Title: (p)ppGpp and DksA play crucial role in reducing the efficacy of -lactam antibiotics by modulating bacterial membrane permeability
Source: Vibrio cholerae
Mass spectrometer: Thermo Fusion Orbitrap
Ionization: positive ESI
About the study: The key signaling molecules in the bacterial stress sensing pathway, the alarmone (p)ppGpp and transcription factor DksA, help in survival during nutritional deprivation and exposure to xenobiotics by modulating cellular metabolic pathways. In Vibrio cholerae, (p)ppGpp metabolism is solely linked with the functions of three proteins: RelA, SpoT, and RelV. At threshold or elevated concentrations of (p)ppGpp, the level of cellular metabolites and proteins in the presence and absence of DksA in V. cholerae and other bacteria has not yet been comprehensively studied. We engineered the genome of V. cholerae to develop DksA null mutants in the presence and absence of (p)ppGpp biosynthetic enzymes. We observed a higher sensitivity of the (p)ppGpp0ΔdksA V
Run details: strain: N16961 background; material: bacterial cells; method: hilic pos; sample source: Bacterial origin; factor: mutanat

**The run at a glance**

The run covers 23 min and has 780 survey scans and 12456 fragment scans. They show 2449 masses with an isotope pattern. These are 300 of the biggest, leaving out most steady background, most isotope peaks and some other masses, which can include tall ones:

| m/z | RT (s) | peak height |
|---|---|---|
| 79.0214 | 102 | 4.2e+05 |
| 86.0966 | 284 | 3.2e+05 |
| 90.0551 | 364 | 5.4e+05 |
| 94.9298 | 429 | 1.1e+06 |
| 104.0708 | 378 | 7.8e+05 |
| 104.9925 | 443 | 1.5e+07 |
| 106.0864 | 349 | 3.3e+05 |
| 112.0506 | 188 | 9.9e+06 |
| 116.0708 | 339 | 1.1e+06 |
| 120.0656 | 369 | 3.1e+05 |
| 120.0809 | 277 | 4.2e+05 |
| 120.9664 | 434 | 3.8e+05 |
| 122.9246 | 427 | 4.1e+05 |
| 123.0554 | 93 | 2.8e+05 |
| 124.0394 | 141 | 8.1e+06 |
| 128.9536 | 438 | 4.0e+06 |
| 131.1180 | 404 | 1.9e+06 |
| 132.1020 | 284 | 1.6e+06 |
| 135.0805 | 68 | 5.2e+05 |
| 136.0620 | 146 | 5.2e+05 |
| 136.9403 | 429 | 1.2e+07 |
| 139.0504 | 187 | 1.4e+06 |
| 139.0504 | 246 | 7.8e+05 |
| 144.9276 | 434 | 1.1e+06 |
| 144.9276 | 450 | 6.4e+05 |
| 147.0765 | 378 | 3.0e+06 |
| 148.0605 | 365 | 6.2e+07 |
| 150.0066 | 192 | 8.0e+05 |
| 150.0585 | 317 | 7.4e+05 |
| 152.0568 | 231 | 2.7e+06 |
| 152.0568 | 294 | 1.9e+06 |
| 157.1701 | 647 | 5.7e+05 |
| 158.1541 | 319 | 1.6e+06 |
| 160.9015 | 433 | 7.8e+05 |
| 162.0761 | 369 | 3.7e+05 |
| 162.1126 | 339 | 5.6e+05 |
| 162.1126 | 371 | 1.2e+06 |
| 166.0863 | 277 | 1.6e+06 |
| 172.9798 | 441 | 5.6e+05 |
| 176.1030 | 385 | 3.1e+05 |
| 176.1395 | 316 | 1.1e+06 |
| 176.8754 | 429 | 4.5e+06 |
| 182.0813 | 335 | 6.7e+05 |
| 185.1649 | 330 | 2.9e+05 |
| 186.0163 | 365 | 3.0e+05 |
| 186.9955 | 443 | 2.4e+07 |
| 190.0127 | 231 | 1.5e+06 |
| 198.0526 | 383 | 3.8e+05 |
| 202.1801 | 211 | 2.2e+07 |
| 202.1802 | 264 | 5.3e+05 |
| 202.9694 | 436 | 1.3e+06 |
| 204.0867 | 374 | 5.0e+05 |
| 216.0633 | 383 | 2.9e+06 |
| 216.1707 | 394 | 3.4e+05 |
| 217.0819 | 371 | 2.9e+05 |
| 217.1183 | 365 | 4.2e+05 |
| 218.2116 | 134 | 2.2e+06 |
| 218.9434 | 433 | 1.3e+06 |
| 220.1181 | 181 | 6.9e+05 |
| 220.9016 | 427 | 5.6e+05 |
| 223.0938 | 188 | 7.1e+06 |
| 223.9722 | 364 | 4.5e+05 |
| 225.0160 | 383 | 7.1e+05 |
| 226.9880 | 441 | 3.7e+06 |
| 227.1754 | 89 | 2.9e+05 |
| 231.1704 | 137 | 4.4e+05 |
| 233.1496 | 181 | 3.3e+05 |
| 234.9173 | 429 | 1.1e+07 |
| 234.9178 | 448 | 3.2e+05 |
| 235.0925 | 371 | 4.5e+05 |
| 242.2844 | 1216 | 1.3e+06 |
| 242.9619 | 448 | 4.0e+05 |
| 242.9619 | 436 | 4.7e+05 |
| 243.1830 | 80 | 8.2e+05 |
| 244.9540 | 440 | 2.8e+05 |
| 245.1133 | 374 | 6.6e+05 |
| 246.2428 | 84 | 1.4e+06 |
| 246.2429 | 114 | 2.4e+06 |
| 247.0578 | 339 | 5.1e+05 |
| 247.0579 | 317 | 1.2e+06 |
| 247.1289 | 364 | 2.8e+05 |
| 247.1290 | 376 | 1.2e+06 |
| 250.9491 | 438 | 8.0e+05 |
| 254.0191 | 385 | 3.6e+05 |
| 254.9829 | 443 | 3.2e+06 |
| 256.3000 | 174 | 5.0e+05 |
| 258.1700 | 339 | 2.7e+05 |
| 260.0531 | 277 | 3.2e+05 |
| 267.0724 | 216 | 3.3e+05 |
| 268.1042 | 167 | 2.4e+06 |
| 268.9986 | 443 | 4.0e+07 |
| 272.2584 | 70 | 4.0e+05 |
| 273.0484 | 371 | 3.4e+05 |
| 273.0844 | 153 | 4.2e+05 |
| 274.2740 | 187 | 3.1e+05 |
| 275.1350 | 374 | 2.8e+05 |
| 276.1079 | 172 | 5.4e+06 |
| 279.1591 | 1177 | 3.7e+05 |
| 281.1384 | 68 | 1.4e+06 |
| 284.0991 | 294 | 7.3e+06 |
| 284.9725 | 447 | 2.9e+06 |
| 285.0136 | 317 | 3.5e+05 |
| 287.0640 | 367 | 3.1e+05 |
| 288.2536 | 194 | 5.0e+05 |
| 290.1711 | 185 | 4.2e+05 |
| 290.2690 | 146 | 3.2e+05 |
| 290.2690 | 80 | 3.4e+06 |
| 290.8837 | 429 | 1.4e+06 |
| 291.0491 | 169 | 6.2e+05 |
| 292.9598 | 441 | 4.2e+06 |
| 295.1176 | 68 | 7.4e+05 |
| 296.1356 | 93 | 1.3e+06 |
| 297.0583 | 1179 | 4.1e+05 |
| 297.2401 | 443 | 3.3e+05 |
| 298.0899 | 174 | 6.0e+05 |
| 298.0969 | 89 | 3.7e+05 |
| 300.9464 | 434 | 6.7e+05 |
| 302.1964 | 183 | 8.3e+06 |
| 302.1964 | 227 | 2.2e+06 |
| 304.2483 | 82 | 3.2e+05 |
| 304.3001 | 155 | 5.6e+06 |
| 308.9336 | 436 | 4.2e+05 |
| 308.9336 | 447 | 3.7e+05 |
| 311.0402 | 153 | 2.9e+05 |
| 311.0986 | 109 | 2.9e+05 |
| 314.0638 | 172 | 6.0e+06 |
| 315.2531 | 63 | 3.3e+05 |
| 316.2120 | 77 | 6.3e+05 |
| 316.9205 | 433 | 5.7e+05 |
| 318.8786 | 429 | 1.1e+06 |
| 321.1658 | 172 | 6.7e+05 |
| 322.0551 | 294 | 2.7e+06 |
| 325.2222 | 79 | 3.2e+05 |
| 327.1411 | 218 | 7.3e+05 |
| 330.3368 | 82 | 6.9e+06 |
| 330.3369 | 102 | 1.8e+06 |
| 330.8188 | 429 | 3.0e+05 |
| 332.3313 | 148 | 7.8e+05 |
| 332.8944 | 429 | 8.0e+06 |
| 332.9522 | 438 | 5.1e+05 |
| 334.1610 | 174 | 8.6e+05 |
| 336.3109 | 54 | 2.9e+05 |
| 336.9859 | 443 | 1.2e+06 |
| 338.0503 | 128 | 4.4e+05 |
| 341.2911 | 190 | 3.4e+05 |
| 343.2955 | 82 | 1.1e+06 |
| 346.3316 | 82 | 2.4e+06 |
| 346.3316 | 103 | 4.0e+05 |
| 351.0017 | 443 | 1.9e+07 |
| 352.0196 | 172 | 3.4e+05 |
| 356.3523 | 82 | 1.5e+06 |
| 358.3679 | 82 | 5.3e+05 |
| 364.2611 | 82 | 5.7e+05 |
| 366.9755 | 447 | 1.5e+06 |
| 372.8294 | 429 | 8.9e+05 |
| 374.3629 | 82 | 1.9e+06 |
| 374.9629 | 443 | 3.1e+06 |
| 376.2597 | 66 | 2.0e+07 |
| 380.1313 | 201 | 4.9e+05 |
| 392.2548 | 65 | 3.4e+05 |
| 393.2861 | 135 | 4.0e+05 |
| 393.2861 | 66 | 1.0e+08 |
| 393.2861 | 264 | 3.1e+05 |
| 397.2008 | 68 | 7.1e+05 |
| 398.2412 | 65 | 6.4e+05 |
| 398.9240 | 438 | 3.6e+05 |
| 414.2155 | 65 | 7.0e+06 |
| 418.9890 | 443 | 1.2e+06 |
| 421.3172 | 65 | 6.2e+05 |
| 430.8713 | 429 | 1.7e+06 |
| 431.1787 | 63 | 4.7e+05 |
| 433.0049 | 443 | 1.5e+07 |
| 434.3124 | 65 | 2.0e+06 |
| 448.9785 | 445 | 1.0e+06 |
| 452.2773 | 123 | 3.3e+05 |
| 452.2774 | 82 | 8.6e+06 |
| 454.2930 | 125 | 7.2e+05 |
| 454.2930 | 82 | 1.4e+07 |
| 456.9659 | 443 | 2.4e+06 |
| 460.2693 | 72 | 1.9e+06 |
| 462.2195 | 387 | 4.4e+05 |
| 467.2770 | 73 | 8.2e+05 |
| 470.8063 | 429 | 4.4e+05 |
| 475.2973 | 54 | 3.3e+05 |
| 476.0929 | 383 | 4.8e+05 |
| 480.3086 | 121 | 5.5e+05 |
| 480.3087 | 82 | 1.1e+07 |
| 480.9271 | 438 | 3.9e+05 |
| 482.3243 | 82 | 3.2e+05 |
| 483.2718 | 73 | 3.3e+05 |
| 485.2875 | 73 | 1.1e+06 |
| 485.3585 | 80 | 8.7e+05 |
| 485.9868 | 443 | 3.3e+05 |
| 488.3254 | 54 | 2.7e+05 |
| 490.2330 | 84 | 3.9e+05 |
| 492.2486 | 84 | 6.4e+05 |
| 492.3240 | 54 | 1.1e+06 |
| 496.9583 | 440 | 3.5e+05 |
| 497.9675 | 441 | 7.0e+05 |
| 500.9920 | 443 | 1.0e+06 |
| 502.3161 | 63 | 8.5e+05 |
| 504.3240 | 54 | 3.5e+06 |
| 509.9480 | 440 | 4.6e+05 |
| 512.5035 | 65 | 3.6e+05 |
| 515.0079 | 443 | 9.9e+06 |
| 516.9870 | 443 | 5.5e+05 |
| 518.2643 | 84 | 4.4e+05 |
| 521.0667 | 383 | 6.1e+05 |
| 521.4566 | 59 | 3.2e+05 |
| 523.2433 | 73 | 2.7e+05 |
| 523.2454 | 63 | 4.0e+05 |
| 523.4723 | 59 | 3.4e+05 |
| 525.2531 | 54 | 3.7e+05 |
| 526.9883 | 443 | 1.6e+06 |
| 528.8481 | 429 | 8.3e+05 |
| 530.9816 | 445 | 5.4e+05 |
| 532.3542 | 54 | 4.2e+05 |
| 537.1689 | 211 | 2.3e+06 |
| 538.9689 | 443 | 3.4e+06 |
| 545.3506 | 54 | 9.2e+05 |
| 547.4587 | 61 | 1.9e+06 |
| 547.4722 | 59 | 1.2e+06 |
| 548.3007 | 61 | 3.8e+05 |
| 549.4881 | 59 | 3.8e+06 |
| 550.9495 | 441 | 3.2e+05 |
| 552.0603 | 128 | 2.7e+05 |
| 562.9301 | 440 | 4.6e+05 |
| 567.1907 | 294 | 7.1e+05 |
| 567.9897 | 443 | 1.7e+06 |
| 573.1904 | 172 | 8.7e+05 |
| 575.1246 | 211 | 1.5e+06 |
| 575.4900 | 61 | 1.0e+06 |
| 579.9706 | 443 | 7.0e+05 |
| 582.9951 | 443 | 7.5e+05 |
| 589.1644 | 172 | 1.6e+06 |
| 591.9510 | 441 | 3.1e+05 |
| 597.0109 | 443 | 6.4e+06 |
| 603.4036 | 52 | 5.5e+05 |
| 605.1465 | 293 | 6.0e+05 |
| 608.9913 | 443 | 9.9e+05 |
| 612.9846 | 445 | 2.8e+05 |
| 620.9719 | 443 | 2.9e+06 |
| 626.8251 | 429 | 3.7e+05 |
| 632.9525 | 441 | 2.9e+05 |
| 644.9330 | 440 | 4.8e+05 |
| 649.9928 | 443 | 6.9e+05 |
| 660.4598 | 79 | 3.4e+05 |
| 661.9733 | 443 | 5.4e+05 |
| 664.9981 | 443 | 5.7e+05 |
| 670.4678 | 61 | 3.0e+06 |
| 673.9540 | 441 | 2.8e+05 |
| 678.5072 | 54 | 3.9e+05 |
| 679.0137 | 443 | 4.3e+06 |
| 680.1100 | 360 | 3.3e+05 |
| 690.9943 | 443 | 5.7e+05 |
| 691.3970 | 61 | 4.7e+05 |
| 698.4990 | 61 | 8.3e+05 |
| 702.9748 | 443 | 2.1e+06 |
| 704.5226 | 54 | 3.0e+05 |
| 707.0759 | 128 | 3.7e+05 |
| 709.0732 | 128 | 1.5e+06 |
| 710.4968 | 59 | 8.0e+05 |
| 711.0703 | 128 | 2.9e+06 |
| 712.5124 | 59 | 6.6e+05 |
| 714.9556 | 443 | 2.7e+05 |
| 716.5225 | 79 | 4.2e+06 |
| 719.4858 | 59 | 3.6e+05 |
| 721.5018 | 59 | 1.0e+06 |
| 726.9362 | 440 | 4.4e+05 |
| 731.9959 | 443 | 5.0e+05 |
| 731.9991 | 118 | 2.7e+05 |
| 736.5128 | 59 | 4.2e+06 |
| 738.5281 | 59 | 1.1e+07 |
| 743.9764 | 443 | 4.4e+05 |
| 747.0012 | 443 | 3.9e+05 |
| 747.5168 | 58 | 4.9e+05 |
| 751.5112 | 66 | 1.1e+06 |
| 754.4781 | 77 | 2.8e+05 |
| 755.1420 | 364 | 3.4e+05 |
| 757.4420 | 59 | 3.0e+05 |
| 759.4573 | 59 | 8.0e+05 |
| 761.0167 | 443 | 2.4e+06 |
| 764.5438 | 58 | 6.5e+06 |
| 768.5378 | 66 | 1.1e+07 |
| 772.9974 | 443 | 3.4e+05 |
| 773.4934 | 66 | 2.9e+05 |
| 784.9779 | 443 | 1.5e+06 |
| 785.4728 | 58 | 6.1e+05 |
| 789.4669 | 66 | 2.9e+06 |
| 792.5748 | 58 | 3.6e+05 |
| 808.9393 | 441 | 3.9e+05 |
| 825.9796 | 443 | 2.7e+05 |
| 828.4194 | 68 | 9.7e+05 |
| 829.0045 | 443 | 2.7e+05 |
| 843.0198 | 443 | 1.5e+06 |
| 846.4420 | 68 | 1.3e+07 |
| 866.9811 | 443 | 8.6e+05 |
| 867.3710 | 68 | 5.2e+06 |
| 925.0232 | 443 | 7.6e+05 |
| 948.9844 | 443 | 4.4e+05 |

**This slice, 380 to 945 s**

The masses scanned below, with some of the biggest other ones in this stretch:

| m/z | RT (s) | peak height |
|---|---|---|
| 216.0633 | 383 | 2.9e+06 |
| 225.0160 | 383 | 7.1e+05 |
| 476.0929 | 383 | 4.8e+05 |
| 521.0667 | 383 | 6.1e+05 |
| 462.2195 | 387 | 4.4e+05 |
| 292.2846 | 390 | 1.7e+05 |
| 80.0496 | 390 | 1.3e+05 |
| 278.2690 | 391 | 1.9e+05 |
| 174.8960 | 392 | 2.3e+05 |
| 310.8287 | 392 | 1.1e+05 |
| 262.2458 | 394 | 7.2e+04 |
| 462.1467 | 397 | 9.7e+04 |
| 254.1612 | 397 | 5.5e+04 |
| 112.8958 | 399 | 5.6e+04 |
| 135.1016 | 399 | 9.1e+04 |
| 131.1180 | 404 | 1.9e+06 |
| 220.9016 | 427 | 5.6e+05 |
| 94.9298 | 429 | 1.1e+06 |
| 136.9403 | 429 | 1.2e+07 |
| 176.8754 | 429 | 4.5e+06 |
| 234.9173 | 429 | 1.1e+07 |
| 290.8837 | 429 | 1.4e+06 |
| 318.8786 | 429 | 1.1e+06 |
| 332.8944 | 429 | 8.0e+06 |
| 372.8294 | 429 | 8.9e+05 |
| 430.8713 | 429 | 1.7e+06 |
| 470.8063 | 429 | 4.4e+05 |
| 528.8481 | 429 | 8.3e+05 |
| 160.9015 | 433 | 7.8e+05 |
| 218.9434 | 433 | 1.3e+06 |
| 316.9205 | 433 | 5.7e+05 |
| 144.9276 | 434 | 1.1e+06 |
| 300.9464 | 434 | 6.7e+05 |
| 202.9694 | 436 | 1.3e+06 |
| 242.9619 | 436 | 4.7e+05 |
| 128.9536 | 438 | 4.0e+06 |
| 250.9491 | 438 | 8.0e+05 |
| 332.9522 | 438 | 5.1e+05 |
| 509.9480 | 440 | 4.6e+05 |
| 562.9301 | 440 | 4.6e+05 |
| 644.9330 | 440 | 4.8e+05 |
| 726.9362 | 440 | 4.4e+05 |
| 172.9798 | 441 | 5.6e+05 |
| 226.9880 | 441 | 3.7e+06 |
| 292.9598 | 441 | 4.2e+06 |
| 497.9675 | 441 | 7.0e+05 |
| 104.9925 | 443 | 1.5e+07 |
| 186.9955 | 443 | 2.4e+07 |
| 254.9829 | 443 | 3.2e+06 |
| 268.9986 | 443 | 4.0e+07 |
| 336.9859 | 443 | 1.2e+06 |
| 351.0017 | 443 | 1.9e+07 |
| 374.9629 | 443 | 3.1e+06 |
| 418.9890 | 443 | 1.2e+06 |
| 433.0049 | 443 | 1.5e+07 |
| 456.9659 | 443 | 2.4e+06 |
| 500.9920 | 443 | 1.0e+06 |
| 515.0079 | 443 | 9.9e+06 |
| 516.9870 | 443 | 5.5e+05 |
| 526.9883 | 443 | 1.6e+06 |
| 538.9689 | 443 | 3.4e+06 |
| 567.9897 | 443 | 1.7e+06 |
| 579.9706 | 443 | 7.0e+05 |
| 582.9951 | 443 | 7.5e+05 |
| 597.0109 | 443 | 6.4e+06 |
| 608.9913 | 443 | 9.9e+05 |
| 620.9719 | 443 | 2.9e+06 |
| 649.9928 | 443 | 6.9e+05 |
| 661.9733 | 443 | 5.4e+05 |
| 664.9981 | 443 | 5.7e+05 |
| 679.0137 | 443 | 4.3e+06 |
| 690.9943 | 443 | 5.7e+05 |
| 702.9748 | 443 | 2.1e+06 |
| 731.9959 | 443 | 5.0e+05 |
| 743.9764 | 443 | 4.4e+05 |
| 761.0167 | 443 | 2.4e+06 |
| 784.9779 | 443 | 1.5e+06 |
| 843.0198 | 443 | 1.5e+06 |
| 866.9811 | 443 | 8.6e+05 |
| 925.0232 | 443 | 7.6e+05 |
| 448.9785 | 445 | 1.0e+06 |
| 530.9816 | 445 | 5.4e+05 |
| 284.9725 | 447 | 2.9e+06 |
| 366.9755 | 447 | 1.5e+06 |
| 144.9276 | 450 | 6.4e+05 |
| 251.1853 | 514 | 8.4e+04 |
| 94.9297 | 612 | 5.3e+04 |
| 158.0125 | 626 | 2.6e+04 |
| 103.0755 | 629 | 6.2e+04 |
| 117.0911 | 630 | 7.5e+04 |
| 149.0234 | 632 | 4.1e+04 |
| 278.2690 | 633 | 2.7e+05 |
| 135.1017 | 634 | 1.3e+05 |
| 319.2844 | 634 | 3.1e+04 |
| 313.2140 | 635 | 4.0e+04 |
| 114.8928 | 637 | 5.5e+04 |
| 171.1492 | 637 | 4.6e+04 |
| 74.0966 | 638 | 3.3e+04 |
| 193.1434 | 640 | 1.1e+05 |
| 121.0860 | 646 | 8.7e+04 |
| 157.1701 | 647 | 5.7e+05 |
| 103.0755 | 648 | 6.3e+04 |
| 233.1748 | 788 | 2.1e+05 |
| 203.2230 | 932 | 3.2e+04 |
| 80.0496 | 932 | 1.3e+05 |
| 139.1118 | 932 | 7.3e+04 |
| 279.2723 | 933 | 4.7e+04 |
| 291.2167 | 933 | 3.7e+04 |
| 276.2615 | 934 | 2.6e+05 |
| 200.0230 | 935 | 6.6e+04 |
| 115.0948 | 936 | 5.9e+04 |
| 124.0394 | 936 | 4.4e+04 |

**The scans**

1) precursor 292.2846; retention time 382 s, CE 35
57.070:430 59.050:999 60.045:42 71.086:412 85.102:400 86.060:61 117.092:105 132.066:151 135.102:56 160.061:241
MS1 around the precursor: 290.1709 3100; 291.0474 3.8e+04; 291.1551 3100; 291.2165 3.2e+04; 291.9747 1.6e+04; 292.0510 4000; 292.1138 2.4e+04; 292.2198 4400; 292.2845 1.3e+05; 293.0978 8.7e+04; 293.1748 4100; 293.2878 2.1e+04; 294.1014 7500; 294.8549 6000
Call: Ion C16H38NO3+, likely [M+NH4]+ of C16H34O3; structure open. (p = 0.94).
Peaks:
- 57.070: C4H9+
- 59.050: C3H7O+
- 71.086: C5H11+
- 85.102: C6H13+
- 117.092: C6H13O2+
- 135.102: C6H15O3+

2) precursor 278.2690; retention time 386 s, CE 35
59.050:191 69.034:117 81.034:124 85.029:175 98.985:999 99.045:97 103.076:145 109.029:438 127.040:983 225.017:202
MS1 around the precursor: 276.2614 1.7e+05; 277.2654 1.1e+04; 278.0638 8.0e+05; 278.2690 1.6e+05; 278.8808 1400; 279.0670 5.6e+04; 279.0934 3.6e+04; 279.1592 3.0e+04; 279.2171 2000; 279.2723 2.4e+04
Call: Tentative composition C15H36NO3+. The spectrum may be mixed.

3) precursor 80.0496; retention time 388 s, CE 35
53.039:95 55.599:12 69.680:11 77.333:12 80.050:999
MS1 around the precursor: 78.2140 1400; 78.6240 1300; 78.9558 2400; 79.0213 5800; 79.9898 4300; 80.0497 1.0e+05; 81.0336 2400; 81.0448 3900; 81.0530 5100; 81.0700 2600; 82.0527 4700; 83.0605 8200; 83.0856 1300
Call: Composition C5H6N+; not identified further. This scan alone may not settle the call. (p = 0.96).
Peaks:
- 53.039: C4H5+ (HCN lost)
- 80.050: C5H6N+ precursor

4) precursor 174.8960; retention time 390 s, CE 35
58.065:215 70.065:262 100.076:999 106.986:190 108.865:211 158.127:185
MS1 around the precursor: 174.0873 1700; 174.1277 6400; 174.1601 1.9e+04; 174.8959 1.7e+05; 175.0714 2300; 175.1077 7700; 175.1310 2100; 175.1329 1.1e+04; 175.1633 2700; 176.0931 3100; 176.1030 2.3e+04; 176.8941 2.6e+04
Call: Unknown.

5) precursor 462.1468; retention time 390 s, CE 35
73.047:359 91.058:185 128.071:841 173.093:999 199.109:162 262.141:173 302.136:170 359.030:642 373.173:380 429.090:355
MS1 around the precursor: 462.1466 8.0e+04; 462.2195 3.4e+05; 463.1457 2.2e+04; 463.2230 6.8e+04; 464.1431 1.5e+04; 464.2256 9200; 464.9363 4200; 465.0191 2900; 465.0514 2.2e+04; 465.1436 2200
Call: Likely siloxane background ion. (p = 0.95) The spectrum may be mixed.

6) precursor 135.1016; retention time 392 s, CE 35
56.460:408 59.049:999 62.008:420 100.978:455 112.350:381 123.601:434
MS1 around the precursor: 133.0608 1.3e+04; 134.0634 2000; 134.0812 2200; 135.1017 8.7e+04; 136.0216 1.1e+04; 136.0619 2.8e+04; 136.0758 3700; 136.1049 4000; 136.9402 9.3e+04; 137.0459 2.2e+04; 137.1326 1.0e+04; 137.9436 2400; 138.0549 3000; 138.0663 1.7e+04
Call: Ion C6H15O3+, likely [M+H]+ of C6H14O3; structure open. Much of the strong signal is not assigned to this ion.

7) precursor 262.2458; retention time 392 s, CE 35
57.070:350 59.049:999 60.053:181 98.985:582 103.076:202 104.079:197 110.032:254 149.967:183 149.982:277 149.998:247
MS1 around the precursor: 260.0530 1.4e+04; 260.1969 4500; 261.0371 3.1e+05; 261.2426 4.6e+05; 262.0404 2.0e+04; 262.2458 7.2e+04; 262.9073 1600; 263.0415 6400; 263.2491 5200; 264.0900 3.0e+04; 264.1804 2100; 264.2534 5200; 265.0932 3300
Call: Composition C15H33O3+; not identified further. What was isolated is the M+1 isotope of that ion.

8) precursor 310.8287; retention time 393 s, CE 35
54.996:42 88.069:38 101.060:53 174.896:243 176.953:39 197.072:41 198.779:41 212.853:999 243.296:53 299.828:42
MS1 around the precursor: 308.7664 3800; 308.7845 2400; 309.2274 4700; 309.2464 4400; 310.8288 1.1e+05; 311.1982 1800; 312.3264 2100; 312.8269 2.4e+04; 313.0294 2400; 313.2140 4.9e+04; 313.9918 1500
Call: Likely inorganic or metal-containing ion. This scan alone may not settle the call. (p = 0.78)

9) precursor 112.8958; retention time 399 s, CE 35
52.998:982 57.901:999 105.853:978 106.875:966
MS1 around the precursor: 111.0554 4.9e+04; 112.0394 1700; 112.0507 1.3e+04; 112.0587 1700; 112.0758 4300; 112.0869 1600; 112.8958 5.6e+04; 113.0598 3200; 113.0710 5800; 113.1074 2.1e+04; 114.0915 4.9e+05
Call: Likely inorganic or metal-containing ion. (p = 0.65)

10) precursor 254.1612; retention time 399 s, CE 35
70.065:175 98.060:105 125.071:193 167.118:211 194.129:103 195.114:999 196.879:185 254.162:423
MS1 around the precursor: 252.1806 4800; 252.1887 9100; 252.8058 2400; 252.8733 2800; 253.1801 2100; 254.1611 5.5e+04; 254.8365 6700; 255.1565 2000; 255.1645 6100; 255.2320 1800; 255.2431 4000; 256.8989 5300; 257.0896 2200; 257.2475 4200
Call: Tentatively Verpacamide A, NC(N)=NCCCC1NC(=O)C2CCCN2C1=O or a related isomer (C11H19N5O2, [M+H]+). (p = 0.58). Class: Carboxylic acids and derivatives.
Peaks:
- 70.065: C4H8N+
- 98.060: C5H8NO+
- 125.071: C6H9N2O+
- 167.118: C9H15N2O+ (C2H5N3O lost)
- 194.129: C10H16N3O+ (CH4N2O lost)
- 195.114: C10H15N2O2+ (CH5N3 lost)
- 254.162: C11H20N5O2+ precursor

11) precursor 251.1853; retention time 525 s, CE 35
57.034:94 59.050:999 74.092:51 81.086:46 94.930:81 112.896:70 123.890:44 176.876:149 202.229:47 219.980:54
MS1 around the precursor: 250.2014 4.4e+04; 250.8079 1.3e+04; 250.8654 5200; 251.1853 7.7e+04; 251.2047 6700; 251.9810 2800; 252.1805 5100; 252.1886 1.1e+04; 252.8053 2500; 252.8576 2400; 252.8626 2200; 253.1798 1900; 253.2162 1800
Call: [M+H]+ of C12H26O5; best candidate, uncertain: Tetrapropylene glycol, CC(O)COC(C)COC(C)COC(C)CO. This scan alone may not settle the call. (p = 0.61).
Peaks:
- 57.034: C3H5O+
- 59.050: C3H7O+
Possible structures for C12H26O5 [M+H]+ (probability):
- 61% Tetrapropylene glycol, CC(O)COC(C)COC(C)COC(C)CO
- 6% CC(O)COC(C)COCC(C)OCC(C)O
- 3% CCC(O)OC(C)COCC(C)OC(O)CC
- 30% other

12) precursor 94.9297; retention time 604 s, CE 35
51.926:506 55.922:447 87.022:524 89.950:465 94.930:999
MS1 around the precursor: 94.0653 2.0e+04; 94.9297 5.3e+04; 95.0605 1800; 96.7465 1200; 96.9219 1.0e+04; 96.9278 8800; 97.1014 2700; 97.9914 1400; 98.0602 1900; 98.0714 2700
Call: Likely inorganic or metal-containing ion. (p = 0.65)

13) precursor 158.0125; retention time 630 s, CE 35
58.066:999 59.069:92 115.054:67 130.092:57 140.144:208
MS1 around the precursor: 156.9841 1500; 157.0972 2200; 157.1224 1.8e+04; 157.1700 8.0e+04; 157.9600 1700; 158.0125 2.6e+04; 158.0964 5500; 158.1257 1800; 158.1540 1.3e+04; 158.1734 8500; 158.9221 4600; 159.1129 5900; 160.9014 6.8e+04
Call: Likely inorganic or metal-containing ion. This scan alone may not settle the call. (p = 0.78) The spectrum may be mixed.

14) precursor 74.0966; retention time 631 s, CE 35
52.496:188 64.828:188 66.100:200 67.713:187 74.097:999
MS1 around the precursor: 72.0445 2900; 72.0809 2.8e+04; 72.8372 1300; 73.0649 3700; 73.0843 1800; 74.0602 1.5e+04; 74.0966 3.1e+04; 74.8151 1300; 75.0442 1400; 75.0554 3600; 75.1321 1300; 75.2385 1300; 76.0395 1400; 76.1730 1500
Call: Tentative composition C4H12N+. This scan alone may not settle the call.

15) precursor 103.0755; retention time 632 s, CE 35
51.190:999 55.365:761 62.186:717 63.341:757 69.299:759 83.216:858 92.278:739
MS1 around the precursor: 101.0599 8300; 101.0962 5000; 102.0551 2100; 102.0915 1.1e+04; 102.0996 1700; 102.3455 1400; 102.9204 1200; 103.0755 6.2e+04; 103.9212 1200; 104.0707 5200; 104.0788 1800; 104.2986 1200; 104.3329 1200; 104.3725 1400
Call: Composition C5H11O2+; not identified further. This scan alone may not settle the call. Much of the strong signal is not assigned to this ion.

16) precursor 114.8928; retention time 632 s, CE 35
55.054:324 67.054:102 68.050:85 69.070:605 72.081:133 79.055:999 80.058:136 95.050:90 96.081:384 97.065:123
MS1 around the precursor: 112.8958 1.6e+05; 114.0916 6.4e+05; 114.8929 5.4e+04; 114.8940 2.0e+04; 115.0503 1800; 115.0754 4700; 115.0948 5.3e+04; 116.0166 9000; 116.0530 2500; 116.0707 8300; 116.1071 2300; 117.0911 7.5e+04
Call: Unassigned. The spectrum may be mixed.

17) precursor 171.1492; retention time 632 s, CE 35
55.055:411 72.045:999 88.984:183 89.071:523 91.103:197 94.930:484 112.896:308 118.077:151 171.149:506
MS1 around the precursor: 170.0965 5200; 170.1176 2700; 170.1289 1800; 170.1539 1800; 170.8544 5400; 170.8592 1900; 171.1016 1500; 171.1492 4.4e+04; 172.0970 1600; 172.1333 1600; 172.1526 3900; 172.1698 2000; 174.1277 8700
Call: [M+H]+ of C9H18N2O; best candidate, uncertain: 3-Cyclohexyl-1,1-dimethylurea, CN(C)C(=O)NC1CCCCC1. (p = 0.59).
Peaks:
- 55.055: C4H7+
- 72.045: C3H6NO+ (C6H13N lost)
- 89.071: C3H9N2O+ (C6H10 lost)
- 171.149: C9H19N2O+ precursor
Possible structures for C9H18N2O [M+H]+ (probability):
- 59% 3-Cyclohexyl-1,1-dimethylurea, CN(C)C(=O)NC1CCCCC1
- 5% N,N,4,4,6-pentamethyl-5,6-dihydro-1,3-oxazin-2-amine, CC1CC(C)(C)N=C(N(C)C)O1
- 36% other

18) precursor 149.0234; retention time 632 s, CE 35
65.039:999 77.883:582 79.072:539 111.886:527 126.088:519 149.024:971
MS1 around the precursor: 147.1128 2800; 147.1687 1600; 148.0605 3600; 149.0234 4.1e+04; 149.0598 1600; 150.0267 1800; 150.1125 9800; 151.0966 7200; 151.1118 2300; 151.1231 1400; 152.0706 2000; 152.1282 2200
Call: Tentative composition C8H5O3+. Much of the strong signal is not assigned to this ion.

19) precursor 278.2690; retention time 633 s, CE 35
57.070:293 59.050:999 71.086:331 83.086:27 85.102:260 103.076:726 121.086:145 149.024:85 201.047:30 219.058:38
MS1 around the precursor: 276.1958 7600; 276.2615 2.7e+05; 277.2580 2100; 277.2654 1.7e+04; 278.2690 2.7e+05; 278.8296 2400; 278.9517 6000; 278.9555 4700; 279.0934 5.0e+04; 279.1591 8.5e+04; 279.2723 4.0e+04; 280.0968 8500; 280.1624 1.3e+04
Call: Tentatively 1-[2-(2-methoxyethoxy)ethoxy]decane, CCCCCCCCCCOCCOCCOC or a related isomer (C15H32O3, [M+NH4]+). (p = 0.52).
Peaks:
- 57.070: C4H9+
- 59.050: C3H7O+
- 71.086: C5H11+
- 85.102: C6H13+
- 103.076: C5H11O2+
- 121.086: C5H13O3+

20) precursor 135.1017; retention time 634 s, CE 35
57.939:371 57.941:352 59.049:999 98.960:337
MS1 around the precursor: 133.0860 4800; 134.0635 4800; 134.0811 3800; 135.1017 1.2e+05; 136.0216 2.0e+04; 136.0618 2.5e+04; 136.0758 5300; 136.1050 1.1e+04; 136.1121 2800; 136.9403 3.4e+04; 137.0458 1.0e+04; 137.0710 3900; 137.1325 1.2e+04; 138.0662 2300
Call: Ion C6H15O3+, likely [M+H]+ of C6H14O3; structure open. Much of the strong signal is not assigned to this ion.

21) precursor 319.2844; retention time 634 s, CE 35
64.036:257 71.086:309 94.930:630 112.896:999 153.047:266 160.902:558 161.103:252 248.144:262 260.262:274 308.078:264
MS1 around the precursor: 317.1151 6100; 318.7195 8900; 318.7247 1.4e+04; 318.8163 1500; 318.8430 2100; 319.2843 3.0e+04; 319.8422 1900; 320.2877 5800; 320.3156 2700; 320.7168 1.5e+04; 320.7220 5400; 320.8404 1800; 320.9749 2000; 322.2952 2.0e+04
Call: Tentative composition C18H39O4+. Another ion of the same compound would help confirm this. Much of the strong signal is not assigned to this ion.

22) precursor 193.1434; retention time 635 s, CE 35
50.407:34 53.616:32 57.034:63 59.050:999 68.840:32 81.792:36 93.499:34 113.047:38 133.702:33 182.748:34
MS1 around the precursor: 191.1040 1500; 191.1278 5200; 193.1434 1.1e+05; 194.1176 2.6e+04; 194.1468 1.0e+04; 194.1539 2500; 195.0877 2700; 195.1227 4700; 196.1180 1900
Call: Ion C9H21O4+, likely [M+H]+ of C9H20O4; structure open. (p = 0.95). Class: Organooxygen compounds.
Peaks:
- 57.034: C3H5O+
- 59.050: C3H7O+
Possible structures for C9H20O4 [M+H]+ (probability):
- 18% 2-[2-(2-hydroxypropoxy)propoxy]propan-1-ol, CC(O)COC(C)COC(C)CO
- 18% 3-[3-(3-hydroxypropoxy)propoxy]propan-1-ol, OCCCOCCCOCCCO
- 5% 1-[2-(2-hydroxypropoxy)propoxy]propan-2-ol, CC(O)COCC(C)OCC(C)O
- 59% other

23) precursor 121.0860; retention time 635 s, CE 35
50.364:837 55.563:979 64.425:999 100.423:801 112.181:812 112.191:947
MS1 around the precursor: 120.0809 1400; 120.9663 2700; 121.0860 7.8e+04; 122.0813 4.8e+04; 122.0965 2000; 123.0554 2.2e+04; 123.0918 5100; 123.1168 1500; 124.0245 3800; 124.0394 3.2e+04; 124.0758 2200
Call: Tentative composition C5H13O3+. This scan alone may not settle the call. Much of the strong signal is not assigned to this ion.

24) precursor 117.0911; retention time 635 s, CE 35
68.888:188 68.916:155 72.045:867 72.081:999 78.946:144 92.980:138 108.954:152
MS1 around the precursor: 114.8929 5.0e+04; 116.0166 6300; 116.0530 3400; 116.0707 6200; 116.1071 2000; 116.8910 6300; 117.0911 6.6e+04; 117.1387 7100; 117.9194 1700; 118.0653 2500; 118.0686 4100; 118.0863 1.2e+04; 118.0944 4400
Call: Ion C6H13O2+, likely [M+H]+ of C6H12O2; structure open. Much of the strong signal is not assigned to this ion.

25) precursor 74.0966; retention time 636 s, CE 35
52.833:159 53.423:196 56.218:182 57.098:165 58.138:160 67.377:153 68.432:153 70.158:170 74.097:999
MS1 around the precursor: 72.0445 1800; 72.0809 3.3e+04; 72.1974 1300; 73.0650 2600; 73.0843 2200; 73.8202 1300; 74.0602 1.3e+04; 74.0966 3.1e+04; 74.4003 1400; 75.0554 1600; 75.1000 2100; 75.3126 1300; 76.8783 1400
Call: Composition C4H12N+; not identified further. This scan alone may not settle the call. Much of the strong signal is not assigned to this ion.

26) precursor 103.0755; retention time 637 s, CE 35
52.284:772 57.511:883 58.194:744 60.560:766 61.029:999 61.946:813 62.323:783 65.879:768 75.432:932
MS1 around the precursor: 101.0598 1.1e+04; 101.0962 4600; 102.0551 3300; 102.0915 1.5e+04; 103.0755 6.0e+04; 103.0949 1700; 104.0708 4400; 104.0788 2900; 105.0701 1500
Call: Composition C5H11O2+; not identified further. This scan alone may not settle the call. Much of the strong signal is not assigned to this ion.

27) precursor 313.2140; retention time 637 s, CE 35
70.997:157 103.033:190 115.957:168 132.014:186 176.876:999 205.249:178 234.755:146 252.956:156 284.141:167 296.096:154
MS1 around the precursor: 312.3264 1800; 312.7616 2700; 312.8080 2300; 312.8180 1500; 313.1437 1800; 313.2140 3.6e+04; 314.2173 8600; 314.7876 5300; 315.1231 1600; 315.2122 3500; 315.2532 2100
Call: Composition C16H34KO3+; not identified further. Another ion of the same compound would help confirm this. Much of the strong signal is not assigned to this ion.

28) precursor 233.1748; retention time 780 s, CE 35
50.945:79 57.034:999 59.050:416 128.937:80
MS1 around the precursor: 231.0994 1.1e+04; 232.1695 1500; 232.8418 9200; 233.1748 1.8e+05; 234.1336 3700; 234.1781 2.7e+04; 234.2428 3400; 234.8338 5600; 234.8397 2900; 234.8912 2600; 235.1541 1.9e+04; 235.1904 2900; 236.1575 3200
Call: Tentative composition C12H25O4+. (p = 0.84).
Peaks:
- 57.034: C3H5O+
- 59.050: C3H7O+

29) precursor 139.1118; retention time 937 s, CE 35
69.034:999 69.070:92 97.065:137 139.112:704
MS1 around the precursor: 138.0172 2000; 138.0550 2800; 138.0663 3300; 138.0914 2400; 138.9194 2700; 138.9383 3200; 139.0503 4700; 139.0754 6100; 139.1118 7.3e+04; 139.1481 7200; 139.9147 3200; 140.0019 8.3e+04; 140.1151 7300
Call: Ion C9H15O+, likely [M+H]+ of C9H14O; structure open. (p = 0.76).
Peaks:
- 69.034: C4H5O+ (C5H10 lost)
- 69.070: C5H9+ (C4H6O lost)
- 97.065: C6H9O+ (C3H6 lost)
- 139.112: C9H15O+ precursor
Possible structures for C9H14O [M+H]+ (probability):
- 37% Isophorone, CC1=CC(=O)CC(C)(C)C1
- 4% nona-1,2-dien-1-one, CCCCCCC=C=C=O
- 3% 6-methylocta-2,5-dien-4-one, CC=CC(=O)C=C(C)CC
- 56% other

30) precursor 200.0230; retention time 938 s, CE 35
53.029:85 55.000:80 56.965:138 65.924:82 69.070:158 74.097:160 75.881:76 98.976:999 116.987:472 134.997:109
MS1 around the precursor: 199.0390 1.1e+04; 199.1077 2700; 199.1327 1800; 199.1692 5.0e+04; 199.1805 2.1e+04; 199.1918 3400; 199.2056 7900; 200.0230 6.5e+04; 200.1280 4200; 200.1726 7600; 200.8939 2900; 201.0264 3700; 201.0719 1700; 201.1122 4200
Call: Likely inorganic or metal-containing ion. (p = 0.80)

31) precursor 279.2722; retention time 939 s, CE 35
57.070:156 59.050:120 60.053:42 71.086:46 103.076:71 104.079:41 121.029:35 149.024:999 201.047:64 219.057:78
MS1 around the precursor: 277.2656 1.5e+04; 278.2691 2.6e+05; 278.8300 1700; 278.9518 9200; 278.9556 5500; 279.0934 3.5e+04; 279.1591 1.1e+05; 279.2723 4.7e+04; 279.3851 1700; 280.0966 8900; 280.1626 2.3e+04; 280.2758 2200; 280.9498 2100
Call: Composition C15H36NO3+; not identified further. What was isolated is the M+1 isotope of that ion. The spectrum may be mixed.

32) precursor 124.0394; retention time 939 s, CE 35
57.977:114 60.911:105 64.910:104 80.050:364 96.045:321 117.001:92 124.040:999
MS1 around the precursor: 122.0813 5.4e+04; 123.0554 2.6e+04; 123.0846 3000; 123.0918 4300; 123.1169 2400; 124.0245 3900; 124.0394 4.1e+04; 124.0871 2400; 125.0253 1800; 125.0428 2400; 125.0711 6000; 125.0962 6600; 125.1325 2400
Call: [M+H]+ of C6H5NO2; best candidate, uncertain: nicotinic acid, O=C(O)c1cccnc1. (p = 0.61). Class: Pyridines and derivatives.
Peaks:
- 80.050: C5H6N+ (CO2 lost)
- 96.045: C5H6NO+ (CO lost)
- 124.040: C6H6NO2+ precursor
Possible structures for C6H5NO2 [M+H]+ (probability):
- 61% nicotinic acid, O=C(O)c1cccnc1
- 24% Isonicotinic acid, O=C(O)c1ccncc1
- 15% other

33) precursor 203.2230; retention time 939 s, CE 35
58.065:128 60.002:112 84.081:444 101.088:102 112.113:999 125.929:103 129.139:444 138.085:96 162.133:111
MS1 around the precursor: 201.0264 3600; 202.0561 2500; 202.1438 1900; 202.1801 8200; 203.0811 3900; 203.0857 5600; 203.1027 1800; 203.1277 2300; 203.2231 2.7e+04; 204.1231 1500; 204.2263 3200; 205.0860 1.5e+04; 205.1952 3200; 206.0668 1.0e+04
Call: Composition C10H27N4+; not identified further. This scan alone may not settle the call. Much of the strong signal is not assigned to this ion.

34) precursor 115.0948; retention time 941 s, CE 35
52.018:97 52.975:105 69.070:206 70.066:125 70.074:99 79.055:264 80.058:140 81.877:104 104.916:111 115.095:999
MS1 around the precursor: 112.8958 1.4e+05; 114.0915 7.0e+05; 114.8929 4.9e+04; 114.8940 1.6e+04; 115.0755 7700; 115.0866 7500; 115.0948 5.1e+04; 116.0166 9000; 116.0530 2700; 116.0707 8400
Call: [M+H]+ of C6H11NO; best candidate, uncertain: Caprolactam, OC1=NCCCCC1. What was isolated is the M+1 isotope of that ion. (p = 0.68) The spectrum may be mixed.

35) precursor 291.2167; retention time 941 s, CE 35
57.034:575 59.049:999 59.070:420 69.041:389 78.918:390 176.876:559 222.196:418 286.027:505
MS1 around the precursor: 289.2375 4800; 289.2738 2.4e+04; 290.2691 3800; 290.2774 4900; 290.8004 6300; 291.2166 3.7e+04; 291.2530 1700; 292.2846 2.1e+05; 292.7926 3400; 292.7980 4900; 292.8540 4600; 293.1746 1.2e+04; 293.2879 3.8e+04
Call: Tentative composition C15H31O5+. Much of the strong signal is not assigned to this ion.

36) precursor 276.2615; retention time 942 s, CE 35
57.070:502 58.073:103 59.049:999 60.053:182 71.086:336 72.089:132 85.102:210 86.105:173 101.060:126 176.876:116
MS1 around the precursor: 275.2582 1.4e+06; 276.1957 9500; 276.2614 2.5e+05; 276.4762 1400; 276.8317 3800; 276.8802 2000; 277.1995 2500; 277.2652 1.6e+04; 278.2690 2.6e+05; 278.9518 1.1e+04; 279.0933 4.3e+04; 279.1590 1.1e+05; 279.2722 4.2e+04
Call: Ion C16H35O3+, likely [M+H]+ of C16H34O3; structure open. What was isolated is the M+1 isotope of that ion. (p = 0.92)

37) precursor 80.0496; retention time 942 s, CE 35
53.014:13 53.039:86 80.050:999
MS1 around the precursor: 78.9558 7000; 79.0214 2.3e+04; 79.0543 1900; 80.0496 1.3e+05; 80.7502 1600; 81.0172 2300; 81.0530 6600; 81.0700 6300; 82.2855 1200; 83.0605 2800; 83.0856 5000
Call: Composition C5H6N+; not identified further. This scan alone may not settle the call. (p = 0.98).
Peaks:
- 53.039: C4H5+ (HCN lost)
- 80.050: C5H6N+ precursor

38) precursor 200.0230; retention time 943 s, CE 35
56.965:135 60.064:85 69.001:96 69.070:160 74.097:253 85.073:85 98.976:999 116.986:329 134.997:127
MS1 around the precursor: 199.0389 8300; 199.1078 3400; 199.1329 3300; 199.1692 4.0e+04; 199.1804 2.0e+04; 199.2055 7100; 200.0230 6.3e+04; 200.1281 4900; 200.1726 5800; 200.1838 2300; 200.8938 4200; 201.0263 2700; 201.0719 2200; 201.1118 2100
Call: Likely inorganic or metal-containing ion. (p = 0.80)

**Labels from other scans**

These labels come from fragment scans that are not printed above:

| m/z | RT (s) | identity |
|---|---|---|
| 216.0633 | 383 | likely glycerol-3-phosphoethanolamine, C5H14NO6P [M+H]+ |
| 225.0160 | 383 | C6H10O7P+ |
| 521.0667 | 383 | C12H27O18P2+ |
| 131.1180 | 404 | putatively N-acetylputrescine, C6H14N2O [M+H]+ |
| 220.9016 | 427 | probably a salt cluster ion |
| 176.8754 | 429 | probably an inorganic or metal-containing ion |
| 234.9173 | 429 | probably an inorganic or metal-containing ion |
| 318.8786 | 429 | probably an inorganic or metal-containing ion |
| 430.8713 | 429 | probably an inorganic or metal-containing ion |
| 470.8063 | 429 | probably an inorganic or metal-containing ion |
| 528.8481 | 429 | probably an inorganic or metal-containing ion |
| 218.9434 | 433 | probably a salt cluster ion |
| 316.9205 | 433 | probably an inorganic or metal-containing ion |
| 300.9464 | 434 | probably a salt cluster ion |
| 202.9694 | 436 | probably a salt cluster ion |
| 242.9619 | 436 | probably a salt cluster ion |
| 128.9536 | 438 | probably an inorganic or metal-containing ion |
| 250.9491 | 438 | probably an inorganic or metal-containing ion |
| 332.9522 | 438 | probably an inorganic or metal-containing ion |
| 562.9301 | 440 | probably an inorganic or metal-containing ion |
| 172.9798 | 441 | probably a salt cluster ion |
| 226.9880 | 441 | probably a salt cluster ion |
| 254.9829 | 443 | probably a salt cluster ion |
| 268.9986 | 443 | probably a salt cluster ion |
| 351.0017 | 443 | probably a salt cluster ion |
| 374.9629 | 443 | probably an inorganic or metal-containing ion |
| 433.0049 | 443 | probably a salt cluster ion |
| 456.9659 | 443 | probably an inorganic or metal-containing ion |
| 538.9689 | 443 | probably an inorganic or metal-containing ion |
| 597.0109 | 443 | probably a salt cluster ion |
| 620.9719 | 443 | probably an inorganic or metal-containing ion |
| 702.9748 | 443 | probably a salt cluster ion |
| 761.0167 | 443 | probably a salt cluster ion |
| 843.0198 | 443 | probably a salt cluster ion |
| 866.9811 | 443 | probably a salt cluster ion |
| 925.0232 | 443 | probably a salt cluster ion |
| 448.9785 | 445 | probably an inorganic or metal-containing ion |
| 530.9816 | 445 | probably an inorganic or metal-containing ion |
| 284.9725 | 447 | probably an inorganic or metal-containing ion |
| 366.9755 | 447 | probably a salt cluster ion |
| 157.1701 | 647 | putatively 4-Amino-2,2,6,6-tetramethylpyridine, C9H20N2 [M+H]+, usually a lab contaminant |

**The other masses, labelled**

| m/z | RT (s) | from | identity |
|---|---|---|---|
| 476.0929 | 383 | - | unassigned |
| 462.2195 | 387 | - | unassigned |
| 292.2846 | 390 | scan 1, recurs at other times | probably C16H34O3 [M+NH4]+ (perhaps background, or a peak's tail) |
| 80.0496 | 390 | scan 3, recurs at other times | probably C5H6N+ (perhaps background, or a peak's tail) |
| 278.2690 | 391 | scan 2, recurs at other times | tentatively C15H36NO3+ (the spectrum may be mixed) (perhaps background, or a peak's tail) |
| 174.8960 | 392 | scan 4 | unassigned |
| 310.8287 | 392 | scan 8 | probably an inorganic or metal-containing ion |
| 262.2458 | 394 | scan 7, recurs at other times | perhaps an isotope peak of C15H33O3+ (perhaps background, or a peak's tail) |
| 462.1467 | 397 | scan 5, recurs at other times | probably a siloxane background ion (perhaps background, or a peak's tail) |
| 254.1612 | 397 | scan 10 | tentatively Verpacamide A or an isomer, C11H19N5O2 [M+H]+ |
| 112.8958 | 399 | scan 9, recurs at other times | probably an inorganic or metal-containing ion (perhaps background, or a peak's tail) |
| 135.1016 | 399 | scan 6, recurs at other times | probably C6H14O3 [M+H]+ (the spectrum may be mixed) (perhaps background, or a peak's tail) |
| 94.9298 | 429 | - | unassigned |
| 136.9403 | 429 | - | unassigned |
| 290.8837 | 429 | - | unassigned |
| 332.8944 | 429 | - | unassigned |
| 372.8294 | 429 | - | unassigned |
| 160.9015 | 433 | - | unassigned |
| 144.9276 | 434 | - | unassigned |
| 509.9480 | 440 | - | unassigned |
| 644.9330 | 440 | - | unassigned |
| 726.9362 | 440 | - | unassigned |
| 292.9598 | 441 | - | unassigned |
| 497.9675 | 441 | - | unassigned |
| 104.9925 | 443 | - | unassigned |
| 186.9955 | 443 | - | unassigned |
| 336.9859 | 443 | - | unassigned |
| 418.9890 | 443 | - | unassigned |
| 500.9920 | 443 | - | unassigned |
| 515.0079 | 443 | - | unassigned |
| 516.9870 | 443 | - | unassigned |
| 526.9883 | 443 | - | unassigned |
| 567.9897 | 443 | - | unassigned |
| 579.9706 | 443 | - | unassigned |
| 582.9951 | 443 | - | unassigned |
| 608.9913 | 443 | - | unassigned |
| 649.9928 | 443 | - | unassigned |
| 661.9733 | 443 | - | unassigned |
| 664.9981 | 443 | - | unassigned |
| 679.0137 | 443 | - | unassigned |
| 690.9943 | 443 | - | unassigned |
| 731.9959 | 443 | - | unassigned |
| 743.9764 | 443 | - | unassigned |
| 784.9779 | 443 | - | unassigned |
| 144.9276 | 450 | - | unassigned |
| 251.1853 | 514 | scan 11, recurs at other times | tentatively Tetrapropylene glycol, C12H26O5 [M+H]+, usually a lab contaminant (perhaps background, or a peak's tail) |
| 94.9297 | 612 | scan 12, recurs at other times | probably an inorganic or metal-containing ion (perhaps background, or a peak's tail) |
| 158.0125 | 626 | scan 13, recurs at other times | probably an inorganic or metal-containing ion (perhaps background, or a peak's tail) |
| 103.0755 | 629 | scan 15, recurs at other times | probably C5H11O2+ (the spectrum may be mixed) (perhaps background, or a peak's tail) |
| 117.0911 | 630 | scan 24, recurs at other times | probably C6H12O2 [M+H]+ (the spectrum may be mixed) (perhaps background, or a peak's tail) |
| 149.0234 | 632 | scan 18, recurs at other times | tentatively C8H5O3+ (the spectrum may be mixed) (perhaps background, or a peak's tail) |
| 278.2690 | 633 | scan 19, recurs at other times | tentatively 1-[2-(2-methoxyethoxy)ethoxy]decane or an isomer, C15H32O3 [M+NH4]+, usually a lab contaminant (perhaps background, or a peak's tail) |
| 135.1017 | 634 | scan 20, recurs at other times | probably C6H14O3 [M+H]+ (the spectrum may be mixed) (perhaps background, or a peak's tail) |
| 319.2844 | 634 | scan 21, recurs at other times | tentatively C18H39O4+ (the spectrum may be mixed) (perhaps background, or a peak's tail) |
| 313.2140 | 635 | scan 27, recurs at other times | probably C16H34KO3+ (the spectrum may be mixed) (perhaps background, or a peak's tail) |
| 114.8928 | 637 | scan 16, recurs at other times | unassigned (perhaps background, or a peak's tail) |
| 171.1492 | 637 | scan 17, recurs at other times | tentatively 3-Cyclohexyl-1,1-dimethylurea, C9H18N2O [M+H]+ (perhaps background, or a peak's tail) |
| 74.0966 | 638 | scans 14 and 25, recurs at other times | tentatively C4H12N+ (perhaps background, or a peak's tail) |
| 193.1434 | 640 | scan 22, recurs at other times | probably C9H20O4 [M+H]+ (perhaps background, or a peak's tail) |
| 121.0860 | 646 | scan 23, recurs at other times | tentatively C5H13O3+ (the spectrum may be mixed) (perhaps background, or a peak's tail) |
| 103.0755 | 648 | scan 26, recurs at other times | probably C5H11O2+ (the spectrum may be mixed) (perhaps background, or a peak's tail) |
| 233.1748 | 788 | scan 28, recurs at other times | tentatively C12H25O4+ (perhaps background, or a peak's tail) |
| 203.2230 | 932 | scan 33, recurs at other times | probably C10H27N4+ (the spectrum may be mixed) (perhaps background, or a peak's tail) |
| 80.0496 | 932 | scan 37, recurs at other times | probably C5H6N+ (perhaps background, or a peak's tail) |
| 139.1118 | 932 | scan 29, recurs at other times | probably C9H14O [M+H]+ (perhaps background, or a peak's tail) |
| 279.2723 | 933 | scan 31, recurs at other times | perhaps an isotope peak of C15H36NO3+ (perhaps background, or a peak's tail) |
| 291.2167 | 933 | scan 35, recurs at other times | tentatively C15H31O5+ (the spectrum may be mixed) (perhaps background, or a peak's tail) |
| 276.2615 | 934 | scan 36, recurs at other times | perhaps an isotope peak of C16H35O3+ (perhaps background, or a peak's tail) |
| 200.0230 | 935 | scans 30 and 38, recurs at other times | probably an inorganic or metal-containing ion (perhaps background, or a peak's tail) |
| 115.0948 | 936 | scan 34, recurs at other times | perhaps an isotope peak of C6H12NO+ (perhaps background, or a peak's tail) |
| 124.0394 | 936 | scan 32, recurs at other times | tentatively nicotinic acid, C6H5NO2 [M+H]+ (perhaps background, or a peak's tail) |